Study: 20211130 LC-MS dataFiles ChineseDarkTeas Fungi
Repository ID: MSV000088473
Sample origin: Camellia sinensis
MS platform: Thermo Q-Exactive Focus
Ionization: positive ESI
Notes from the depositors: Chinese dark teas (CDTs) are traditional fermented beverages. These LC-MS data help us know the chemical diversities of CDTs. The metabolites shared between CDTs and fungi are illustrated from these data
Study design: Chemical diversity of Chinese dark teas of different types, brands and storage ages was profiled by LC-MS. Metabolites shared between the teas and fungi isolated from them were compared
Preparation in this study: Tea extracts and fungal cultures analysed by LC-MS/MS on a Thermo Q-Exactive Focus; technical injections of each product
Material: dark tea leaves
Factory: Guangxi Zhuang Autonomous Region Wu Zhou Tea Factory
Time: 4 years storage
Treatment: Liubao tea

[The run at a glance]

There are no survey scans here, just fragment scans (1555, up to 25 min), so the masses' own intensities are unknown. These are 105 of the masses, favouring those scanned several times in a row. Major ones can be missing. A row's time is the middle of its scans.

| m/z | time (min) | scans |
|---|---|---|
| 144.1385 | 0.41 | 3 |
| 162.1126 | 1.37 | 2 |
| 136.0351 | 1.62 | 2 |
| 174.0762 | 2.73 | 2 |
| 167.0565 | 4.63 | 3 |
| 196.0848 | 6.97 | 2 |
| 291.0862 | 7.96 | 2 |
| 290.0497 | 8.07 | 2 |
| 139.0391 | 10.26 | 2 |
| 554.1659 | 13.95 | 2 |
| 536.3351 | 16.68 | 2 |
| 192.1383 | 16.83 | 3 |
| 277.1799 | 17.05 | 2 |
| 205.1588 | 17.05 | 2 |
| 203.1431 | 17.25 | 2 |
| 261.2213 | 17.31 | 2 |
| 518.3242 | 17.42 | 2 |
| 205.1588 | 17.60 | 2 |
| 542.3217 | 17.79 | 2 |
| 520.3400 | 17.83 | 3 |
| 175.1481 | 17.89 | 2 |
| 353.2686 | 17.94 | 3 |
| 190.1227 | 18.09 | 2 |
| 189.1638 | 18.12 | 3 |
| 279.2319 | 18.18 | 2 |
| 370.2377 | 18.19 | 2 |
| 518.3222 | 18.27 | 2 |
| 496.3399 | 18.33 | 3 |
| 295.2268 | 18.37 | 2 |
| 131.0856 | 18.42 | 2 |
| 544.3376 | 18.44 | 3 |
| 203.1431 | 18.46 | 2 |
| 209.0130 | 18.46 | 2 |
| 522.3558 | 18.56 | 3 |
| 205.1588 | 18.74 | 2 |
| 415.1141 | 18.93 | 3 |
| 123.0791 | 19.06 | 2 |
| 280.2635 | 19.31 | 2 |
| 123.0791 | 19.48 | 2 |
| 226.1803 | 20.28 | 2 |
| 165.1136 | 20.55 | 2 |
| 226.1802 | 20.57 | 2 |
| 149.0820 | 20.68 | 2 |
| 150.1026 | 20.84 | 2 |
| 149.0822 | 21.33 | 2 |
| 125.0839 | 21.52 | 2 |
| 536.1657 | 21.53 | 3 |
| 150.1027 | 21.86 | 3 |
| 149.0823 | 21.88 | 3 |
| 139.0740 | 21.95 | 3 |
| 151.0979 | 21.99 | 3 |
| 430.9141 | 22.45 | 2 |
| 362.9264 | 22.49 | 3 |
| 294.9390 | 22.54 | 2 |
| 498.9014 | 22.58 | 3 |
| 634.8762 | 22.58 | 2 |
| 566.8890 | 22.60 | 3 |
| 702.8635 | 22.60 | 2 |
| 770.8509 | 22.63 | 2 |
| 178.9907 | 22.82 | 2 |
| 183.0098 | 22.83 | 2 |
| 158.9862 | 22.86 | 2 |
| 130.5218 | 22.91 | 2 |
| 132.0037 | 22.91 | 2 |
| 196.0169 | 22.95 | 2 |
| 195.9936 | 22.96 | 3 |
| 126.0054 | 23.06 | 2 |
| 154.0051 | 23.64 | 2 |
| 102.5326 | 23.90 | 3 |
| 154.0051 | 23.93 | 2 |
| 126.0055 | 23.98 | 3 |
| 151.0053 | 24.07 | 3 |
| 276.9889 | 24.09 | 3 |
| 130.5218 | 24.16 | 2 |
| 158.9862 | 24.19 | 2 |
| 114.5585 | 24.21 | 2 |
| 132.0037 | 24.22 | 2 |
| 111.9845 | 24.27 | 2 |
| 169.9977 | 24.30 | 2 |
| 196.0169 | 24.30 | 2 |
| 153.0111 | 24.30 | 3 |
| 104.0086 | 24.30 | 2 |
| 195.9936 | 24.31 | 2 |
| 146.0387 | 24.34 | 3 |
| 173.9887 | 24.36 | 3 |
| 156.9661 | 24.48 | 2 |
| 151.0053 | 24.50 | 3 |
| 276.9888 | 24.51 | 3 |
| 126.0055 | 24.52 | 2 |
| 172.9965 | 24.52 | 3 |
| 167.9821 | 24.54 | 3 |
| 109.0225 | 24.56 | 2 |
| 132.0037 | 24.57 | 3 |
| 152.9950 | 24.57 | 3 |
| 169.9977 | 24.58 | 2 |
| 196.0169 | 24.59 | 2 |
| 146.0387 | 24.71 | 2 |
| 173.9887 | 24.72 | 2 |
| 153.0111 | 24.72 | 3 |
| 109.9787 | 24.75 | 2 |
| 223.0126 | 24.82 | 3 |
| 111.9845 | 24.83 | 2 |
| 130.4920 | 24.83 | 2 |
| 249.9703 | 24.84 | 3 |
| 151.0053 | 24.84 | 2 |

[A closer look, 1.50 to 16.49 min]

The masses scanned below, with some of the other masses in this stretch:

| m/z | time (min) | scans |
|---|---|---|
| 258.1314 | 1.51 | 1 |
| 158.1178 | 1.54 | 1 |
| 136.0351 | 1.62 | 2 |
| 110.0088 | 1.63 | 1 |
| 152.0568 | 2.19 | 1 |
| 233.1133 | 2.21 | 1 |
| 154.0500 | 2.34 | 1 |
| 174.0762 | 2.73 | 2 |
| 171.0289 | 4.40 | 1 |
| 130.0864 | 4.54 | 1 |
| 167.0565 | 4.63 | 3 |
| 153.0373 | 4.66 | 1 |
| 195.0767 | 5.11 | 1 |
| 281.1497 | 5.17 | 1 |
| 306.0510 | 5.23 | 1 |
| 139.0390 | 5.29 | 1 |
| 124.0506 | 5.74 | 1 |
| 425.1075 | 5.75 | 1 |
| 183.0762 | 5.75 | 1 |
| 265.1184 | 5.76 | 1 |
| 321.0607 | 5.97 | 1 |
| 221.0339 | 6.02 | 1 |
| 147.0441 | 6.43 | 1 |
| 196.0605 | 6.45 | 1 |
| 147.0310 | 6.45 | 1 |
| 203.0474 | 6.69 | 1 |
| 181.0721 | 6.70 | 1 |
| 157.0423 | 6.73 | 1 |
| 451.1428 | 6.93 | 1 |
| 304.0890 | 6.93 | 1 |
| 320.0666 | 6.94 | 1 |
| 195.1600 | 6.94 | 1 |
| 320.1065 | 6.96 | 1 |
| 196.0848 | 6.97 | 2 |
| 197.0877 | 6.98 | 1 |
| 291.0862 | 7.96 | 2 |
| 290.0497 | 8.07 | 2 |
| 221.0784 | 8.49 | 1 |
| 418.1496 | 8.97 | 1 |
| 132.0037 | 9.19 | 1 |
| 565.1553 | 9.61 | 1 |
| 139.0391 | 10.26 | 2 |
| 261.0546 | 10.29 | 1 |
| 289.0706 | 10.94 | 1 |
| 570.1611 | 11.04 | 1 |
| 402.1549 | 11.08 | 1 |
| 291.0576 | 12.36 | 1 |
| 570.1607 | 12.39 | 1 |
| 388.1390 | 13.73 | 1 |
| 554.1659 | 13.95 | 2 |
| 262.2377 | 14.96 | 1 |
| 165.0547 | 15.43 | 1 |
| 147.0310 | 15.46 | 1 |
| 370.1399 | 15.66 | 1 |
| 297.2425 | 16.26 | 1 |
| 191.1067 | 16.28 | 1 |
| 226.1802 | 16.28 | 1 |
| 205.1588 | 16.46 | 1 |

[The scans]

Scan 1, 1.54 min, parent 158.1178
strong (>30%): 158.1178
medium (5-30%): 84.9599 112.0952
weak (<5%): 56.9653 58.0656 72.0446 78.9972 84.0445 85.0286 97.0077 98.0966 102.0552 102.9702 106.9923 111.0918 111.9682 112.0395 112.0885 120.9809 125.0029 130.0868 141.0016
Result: The ion is C8H16NO2+. Another ion of the same compound would help confirm this.

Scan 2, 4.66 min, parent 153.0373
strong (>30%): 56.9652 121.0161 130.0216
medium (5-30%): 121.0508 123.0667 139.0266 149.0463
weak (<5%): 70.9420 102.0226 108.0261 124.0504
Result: No formula scored well. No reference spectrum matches.

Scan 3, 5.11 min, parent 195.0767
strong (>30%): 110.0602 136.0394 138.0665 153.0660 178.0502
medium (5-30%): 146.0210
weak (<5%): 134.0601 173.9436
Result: C9H11N2O3+; most likely C9H10N2O3 as [M+H]+. No structure assigned. Estimated probability 0.78.
Structure candidates for C9H10N2O3 [M+H]+, most likely first: CC(=O)Nc1cc(C(N)=O)ccc1O (in silico) (0.13) | CC(=O)Nc1ccc(C(N)=O)cc1O (in silico) (0.07) | other (0.80)
Peak formulas, by exact mass: 110.0602 C6H8NO+ (loss of C3H3NO2) | 134.0601 C8H8NO+ (loss of CH3NO2) | 136.0394 C7H6NO2+ (loss of C2H5NO) | 153.0660 C7H9N2O2+ (loss of C2H2O) | 178.0502 C9H8NO3+ (loss of NH3)

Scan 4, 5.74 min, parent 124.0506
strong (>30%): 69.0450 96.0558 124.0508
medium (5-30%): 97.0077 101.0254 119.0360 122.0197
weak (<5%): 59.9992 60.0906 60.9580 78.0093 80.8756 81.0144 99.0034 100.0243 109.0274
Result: C5H6N3O+; most likely C5H5N3O as [M+H]+. No structure assigned. Estimated probability 0.87.
Peak formulas, by exact mass: 69.0450 C3H5N2+ (loss of C2HNO) | 78.0093 C3N3+ (loss of C2H6O) | 96.0558 C4H6N3+ (loss of CO) | 124.0508 precursor

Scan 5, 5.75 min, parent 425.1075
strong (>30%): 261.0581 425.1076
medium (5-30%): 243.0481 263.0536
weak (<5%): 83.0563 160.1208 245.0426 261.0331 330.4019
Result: Tentative formulas, best first: C16H23N2NaO8P+, score 0.25. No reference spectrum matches.

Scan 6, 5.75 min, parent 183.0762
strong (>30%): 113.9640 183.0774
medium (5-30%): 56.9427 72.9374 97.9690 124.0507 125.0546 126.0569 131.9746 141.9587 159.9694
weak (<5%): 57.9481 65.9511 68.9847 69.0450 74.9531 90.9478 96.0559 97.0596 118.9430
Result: Fragments with one fitting formula: 124.0507 C5H6N3O+, 69.0450 C3H5N2+. No formula scored well. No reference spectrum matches.

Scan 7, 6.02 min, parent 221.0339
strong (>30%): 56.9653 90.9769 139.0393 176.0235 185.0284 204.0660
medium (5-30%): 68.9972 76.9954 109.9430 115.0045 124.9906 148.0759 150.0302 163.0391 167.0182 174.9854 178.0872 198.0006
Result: Fragments with one fitting formula: 139.0393 C7H7O3+. No formula scored well. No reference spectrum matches.

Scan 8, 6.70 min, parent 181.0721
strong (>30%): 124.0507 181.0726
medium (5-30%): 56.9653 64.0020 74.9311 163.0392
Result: C7H9N4O2+; most likely C7H8N4O2 as [M+H]+. No structure assigned.

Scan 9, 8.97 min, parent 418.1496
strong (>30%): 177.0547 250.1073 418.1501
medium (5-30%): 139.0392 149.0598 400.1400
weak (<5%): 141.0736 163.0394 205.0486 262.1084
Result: Tentative: N-ethyl-2-pyrrolidinone substituted flavan-3-ols (three hydroxy groups on B-ring) (C21H23NO8, [M+H]+), Oc1cc(C2Oc3c(c(O)cc(O)c3C3CCC(=O)N3CC)CC2O)cc(O)c1O, or a close isomer. Compound class: Flavonoids.
Peak formulas, by exact mass: 139.0392 C7H7O3+ | 163.0394 C9H7O3+ | 177.0547 C10H9O3+ | 250.1073 C13H16NO4+ | 418.1501 precursor

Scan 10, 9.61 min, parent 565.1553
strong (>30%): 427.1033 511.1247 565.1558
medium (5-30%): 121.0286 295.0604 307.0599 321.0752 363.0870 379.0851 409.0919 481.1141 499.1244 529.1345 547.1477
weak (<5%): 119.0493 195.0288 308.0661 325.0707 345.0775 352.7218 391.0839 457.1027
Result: Isoschaftoside, O=c1cc(-c2ccc(O)cc2)oc2c(C3OC(CO)C(O)C(O)C3O)c(O)c(C3OCC(O)C(O)C3O)c(O)c12 or a close isomer (C26H28O14, [M+H]+). Estimated probability 0.99. Likely class: Flavonoids.
Peak formulas, by exact mass: 119.0493 C8H7O+ | 121.0286 C7H5O2+ | 195.0288 C9H7O5+ | 295.0604 C17H11O5+ | 307.0599 C18H11O5+ | 325.0707 C18H13O6+ | 427.1033 C22H19O9+ | 481.1141 C25H21O10+ | 499.1244 C25H23O11+ | 511.1247 C26H23O11+ (loss of 3 H2O) | 529.1345 C26H25O12+ (loss of 2 H2O) | 565.1558 precursor

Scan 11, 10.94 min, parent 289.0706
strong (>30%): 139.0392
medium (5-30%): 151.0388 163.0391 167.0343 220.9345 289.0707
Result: The ion is C15H13O6+. Estimated probability 1.00. Likely class: Flavonoids.
Peak formulas, by exact mass: 139.0392 C7H7O3+ | 151.0388 C8H7O3+ | 163.0391 C9H7O3+ | 167.0343 C8H7O4+ | 289.0707 precursor

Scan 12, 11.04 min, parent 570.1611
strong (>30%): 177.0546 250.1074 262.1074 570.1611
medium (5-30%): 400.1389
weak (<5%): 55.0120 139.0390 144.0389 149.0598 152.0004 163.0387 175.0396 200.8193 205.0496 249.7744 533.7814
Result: Purines V-VIII gallate, CCN1C(=O)CCC1c1c(O)cc(O)c2c1OC(c1cc(O)c(O)c(O)c1)C(OC(=O)c1cc(O)c(O)c(O)c1)C2 or a close isomer (C28H27NO12, [M+H]+). Estimated probability 0.93. Likely class: Flavonoids.
Structure candidates for C28H27NO12 [M+H]+, most likely first: Purines V-VIII gallate, CCN1C(=O)CCC1c1c(O)cc(O)c2c1OC(c1cc(O)c(O)c(O)c1)C(OC(=O)c1cc(O)c(O)c(O)c1)C2 (0.19) | other (0.81)
Peak formulas, by exact mass: 139.0390 C7H7O3+ | 149.0598 C9H9O2+ | 163.0387 C9H7O3+ | 175.0396 C10H7O3+ | 177.0546 C10H9O3+ | 205.0496 C11H9O4+ | 250.1074 C13H16NO4+ | 262.1074 C14H16NO4+ | 400.1389 C21H22NO7+ | 570.1611 precursor

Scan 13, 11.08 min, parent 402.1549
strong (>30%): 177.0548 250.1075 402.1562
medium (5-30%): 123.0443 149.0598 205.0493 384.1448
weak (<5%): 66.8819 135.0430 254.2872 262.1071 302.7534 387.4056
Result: Formula C21H23NO7, ion [M+H]+. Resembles Puerins I-IV (CCN1C(=O)CCC1c1c(O)cc(O)c2c1OC(c1ccc(O)c(O)c1)C(O)C2) but not peak for peak; possibly an isomer. Class: Flavonoids.
Peak formulas, by exact mass: 123.0443 C7H7O2+ | 177.0548 C10H9O3+ | 205.0493 C11H9O4+ | 250.1075 C13H16NO4+ | 262.1071 C14H16NO4+ | 384.1448 C21H22NO6+ (loss of H2O) | 402.1562 precursor

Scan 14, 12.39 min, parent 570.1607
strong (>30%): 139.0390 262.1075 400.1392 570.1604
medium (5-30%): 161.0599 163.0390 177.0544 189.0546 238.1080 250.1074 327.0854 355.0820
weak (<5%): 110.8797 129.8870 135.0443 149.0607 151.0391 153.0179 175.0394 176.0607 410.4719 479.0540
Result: Level 3: C28H27NO12 | [M+H]+ | Purines V-VIII gallate or isomer | CCN1C(=O)CCC1c1c(O)cc(O)c2c1OC(c1cc(O)c(O)c(O)c1)C(OC(=O)c1cc(O)c(O)c(O)c1)C2.
Peak formulas, by exact mass: 139.0390 C7H7O3+ | 149.0607 C9H9O2+ | 151.0391 C8H7O3+ | 153.0179 C7H5O4+ | 161.0599 C10H9O2+ | 163.0390 C9H7O3+ | 175.0394 C10H7O3+ | 177.0544 C10H9O3+ | 189.0546 C11H9O3+ | 238.1080 C12H16NO4+ | 250.1074 C13H16NO4+ | 262.1075 C14H16NO4+ | 355.0820 C19H15O7+ | 400.1392 C21H22NO7+ | 570.1604 precursor

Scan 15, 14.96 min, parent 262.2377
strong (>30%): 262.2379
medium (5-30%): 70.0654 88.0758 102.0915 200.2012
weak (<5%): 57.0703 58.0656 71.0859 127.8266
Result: The ion is C14H32NO3+. Estimated probability 1.00. Likely class: Organonitrogen compounds.
Peak formulas, by exact mass: 57.0703 C4H9+ | 58.0656 C3H8N+ | 70.0654 C4H8N+ | 71.0859 C5H11+ | 88.0758 C4H10NO+ | 102.0915 C5H12NO+ | 200.2012 C12H26NO+ (loss of C2H6O2) | 262.2379 precursor

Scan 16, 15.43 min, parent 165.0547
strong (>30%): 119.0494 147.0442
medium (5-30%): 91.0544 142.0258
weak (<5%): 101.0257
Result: The ion is C9H9O3+. Estimated probability 1.00. Likely class: Cinnamic acids and derivatives.
Peak formulas, by exact mass: 91.0544 C7H7+ (loss of C2H2O3) | 119.0494 C8H7O+ (loss of CH2O2) | 147.0442 C9H7O2+ (loss of H2O)

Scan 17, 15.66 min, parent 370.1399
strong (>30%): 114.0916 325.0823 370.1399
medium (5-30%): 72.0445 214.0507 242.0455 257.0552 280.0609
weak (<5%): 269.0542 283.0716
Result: Ion formula probably C19H20N3O5+. Estimated probability 0.70.
Peak formulas, by exact mass: 72.0445 C3H6NO+ | 114.0916 C6H12NO+ | 214.0507 C12H8NO3+ | 242.0455 C13H8NO4+ | 257.0552 C13H9N2O4+ | 280.0609 C16H10NO4+ (loss of C3H10N2O) | 325.0823 C17H13N2O5+ (loss of C2H7N) | 370.1399 precursor

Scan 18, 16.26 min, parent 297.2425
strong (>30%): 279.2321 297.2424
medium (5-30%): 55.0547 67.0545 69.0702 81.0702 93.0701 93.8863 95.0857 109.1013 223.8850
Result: Tentatively the lipid FA 18:2;O (C18H32O3, [M+H]+). Estimated probability 0.52.
Peak formulas, by exact mass: 55.0547 C4H7+ | 67.0545 C5H7+ | 69.0702 C5H9+ | 81.0702 C6H9+ | 93.0701 C7H9+ | 95.0857 C7H11+ | 109.1013 C8H13+ | 279.2321 C18H31O2+ (loss of H2O) | 297.2424 precursor

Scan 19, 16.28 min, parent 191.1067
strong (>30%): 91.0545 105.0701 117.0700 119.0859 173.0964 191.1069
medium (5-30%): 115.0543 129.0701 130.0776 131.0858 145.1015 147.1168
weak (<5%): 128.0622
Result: C12H15O2+; most likely C12H14O2 as [M+H]+. No structure assigned. Estimated probability 0.85.
Peak formulas, by exact mass: 91.0545 C7H7+ | 105.0701 C8H9+ (loss of C4H6O2) | 115.0543 C9H7+ (loss of C3H8O2) | 117.0700 C9H9+ (loss of C3H6O2) | 119.0859 C9H11+ (loss of C3H4O2) | 129.0701 C10H9+ (loss of C2H6O2) | 130.0776 C10H10+• | 131.0858 C10H11+ (loss of C2H4O2) | 145.1015 C11H13+ (loss of CH2O2) | 147.1168 C11H15+ (loss of CO2) | 173.0964 C12H13O+ (loss of H2O) | 191.1069 precursor

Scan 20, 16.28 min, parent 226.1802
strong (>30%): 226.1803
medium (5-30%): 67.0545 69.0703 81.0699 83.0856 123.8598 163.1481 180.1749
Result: C13H24NO2+; most likely C13H23NO2 as [M+H]+. No structure assigned. Estimated probability 0.94. Likely class: Carboxylic acids and derivatives.
Structure candidates for C13H23NO2 [M+H]+, most likely first: 1-amino-4-cyclohexylcyclohexane-1-carboxylic acid, NC1(C(=O)O)CCC(C2CCCCC2)CC1 (0.16) | 4-amino-1-cyclohexylcyclohexane-1-carboxylic acid, NC1CCC(C(=O)O)(C2CCCCC2)CC1 (0.09) | NC(CC1CCCC2CCCCC21)C(=O)O (0.09) | other (0.66)
Peak formulas, by exact mass: 67.0545 C5H7+ | 69.0703 C5H9+ | 81.0699 C6H9+ | 83.0856 C6H11+ | 163.1481 C12H19+ (loss of CH5NO2) | 180.1749 C12H22N+ (loss of CH2O2) | 226.1803 precursor

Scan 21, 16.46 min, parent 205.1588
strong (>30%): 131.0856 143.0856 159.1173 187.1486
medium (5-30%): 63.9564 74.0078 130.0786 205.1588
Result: The ion is C14H21O+. Estimated probability 1.00.
Peak formulas, by exact mass: 131.0856 C10H11+ (loss of C4H10O) | 143.0856 C11H11+ | 159.1173 C12H15+ (loss of C2H6O) | 187.1486 C14H19+ (loss of H2O) | 205.1588 precursor

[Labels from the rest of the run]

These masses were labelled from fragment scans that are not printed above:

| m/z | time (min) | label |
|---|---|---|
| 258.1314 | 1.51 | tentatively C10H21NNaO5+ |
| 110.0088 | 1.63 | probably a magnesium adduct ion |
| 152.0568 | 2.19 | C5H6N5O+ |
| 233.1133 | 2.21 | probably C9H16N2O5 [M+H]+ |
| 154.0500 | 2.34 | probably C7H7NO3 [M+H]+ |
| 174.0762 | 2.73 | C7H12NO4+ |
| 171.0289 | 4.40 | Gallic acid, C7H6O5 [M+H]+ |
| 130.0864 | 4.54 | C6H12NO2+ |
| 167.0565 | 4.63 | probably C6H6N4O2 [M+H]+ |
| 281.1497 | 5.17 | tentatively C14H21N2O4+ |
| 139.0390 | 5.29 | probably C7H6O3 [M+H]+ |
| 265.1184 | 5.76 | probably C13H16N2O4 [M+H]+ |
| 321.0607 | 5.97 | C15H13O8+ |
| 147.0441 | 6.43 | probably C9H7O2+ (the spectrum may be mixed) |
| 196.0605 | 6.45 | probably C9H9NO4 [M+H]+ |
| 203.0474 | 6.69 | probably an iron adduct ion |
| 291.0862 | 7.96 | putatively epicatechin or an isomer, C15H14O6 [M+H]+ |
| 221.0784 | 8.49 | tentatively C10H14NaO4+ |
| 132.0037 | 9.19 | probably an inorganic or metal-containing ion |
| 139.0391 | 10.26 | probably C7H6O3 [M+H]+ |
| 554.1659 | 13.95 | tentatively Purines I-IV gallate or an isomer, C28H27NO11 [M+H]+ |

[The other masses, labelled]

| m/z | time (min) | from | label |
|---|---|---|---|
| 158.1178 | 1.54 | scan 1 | probably C8H16NO2+ |
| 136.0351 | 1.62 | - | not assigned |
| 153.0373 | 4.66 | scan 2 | not assigned |
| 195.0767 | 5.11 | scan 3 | probably C9H10N2O3 [M+H]+ |
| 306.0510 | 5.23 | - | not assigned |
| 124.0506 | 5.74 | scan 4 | probably C5H5N3O [M+H]+ |
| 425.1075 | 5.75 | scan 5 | not assigned |
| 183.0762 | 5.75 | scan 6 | not assigned |
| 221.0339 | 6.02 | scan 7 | not assigned |
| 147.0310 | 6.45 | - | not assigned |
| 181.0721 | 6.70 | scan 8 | probably C7H8N4O2 [M+H]+ |
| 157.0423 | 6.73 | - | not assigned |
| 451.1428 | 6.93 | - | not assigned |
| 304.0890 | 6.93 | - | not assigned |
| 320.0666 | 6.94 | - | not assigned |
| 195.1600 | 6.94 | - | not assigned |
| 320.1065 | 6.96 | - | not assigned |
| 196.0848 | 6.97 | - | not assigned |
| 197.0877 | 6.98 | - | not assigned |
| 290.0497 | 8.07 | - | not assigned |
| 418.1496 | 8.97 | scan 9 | tentatively N-ethyl-2-pyrrolidinone substituted flavan-3-ols (three hydroxy groups on B-ring) or an isomer, C21H23NO8 [M+H]+ |
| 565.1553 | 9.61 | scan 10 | Isoschaftoside or an isomer, C26H28O14 [M+H]+ |
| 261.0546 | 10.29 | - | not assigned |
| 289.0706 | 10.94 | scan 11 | C15H13O6+ |
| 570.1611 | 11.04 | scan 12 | Purines V-VIII gallate or an isomer, C28H27NO12 [M+H]+ |
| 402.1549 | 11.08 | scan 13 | tentatively Puerins I-IV or an isomer, C21H23NO7 [M+H]+ |
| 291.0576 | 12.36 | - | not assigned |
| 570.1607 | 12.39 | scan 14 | tentatively Purines V-VIII gallate or an isomer, C28H27NO12 [M+H]+ |
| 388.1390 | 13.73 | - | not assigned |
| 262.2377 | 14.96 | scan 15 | C14H32NO3+ |
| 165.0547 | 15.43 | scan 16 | C9H9O3+ |
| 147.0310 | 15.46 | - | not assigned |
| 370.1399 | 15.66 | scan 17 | tentatively C19H20N3O5+ |
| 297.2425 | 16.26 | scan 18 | tentatively FA 18:2;O, C18H32O3 [M+H]+ |
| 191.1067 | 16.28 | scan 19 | probably C12H14O2 [M+H]+ |
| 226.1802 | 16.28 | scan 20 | probably C13H23NO2 [M+H]+ |
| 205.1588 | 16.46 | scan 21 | C14H21O+ |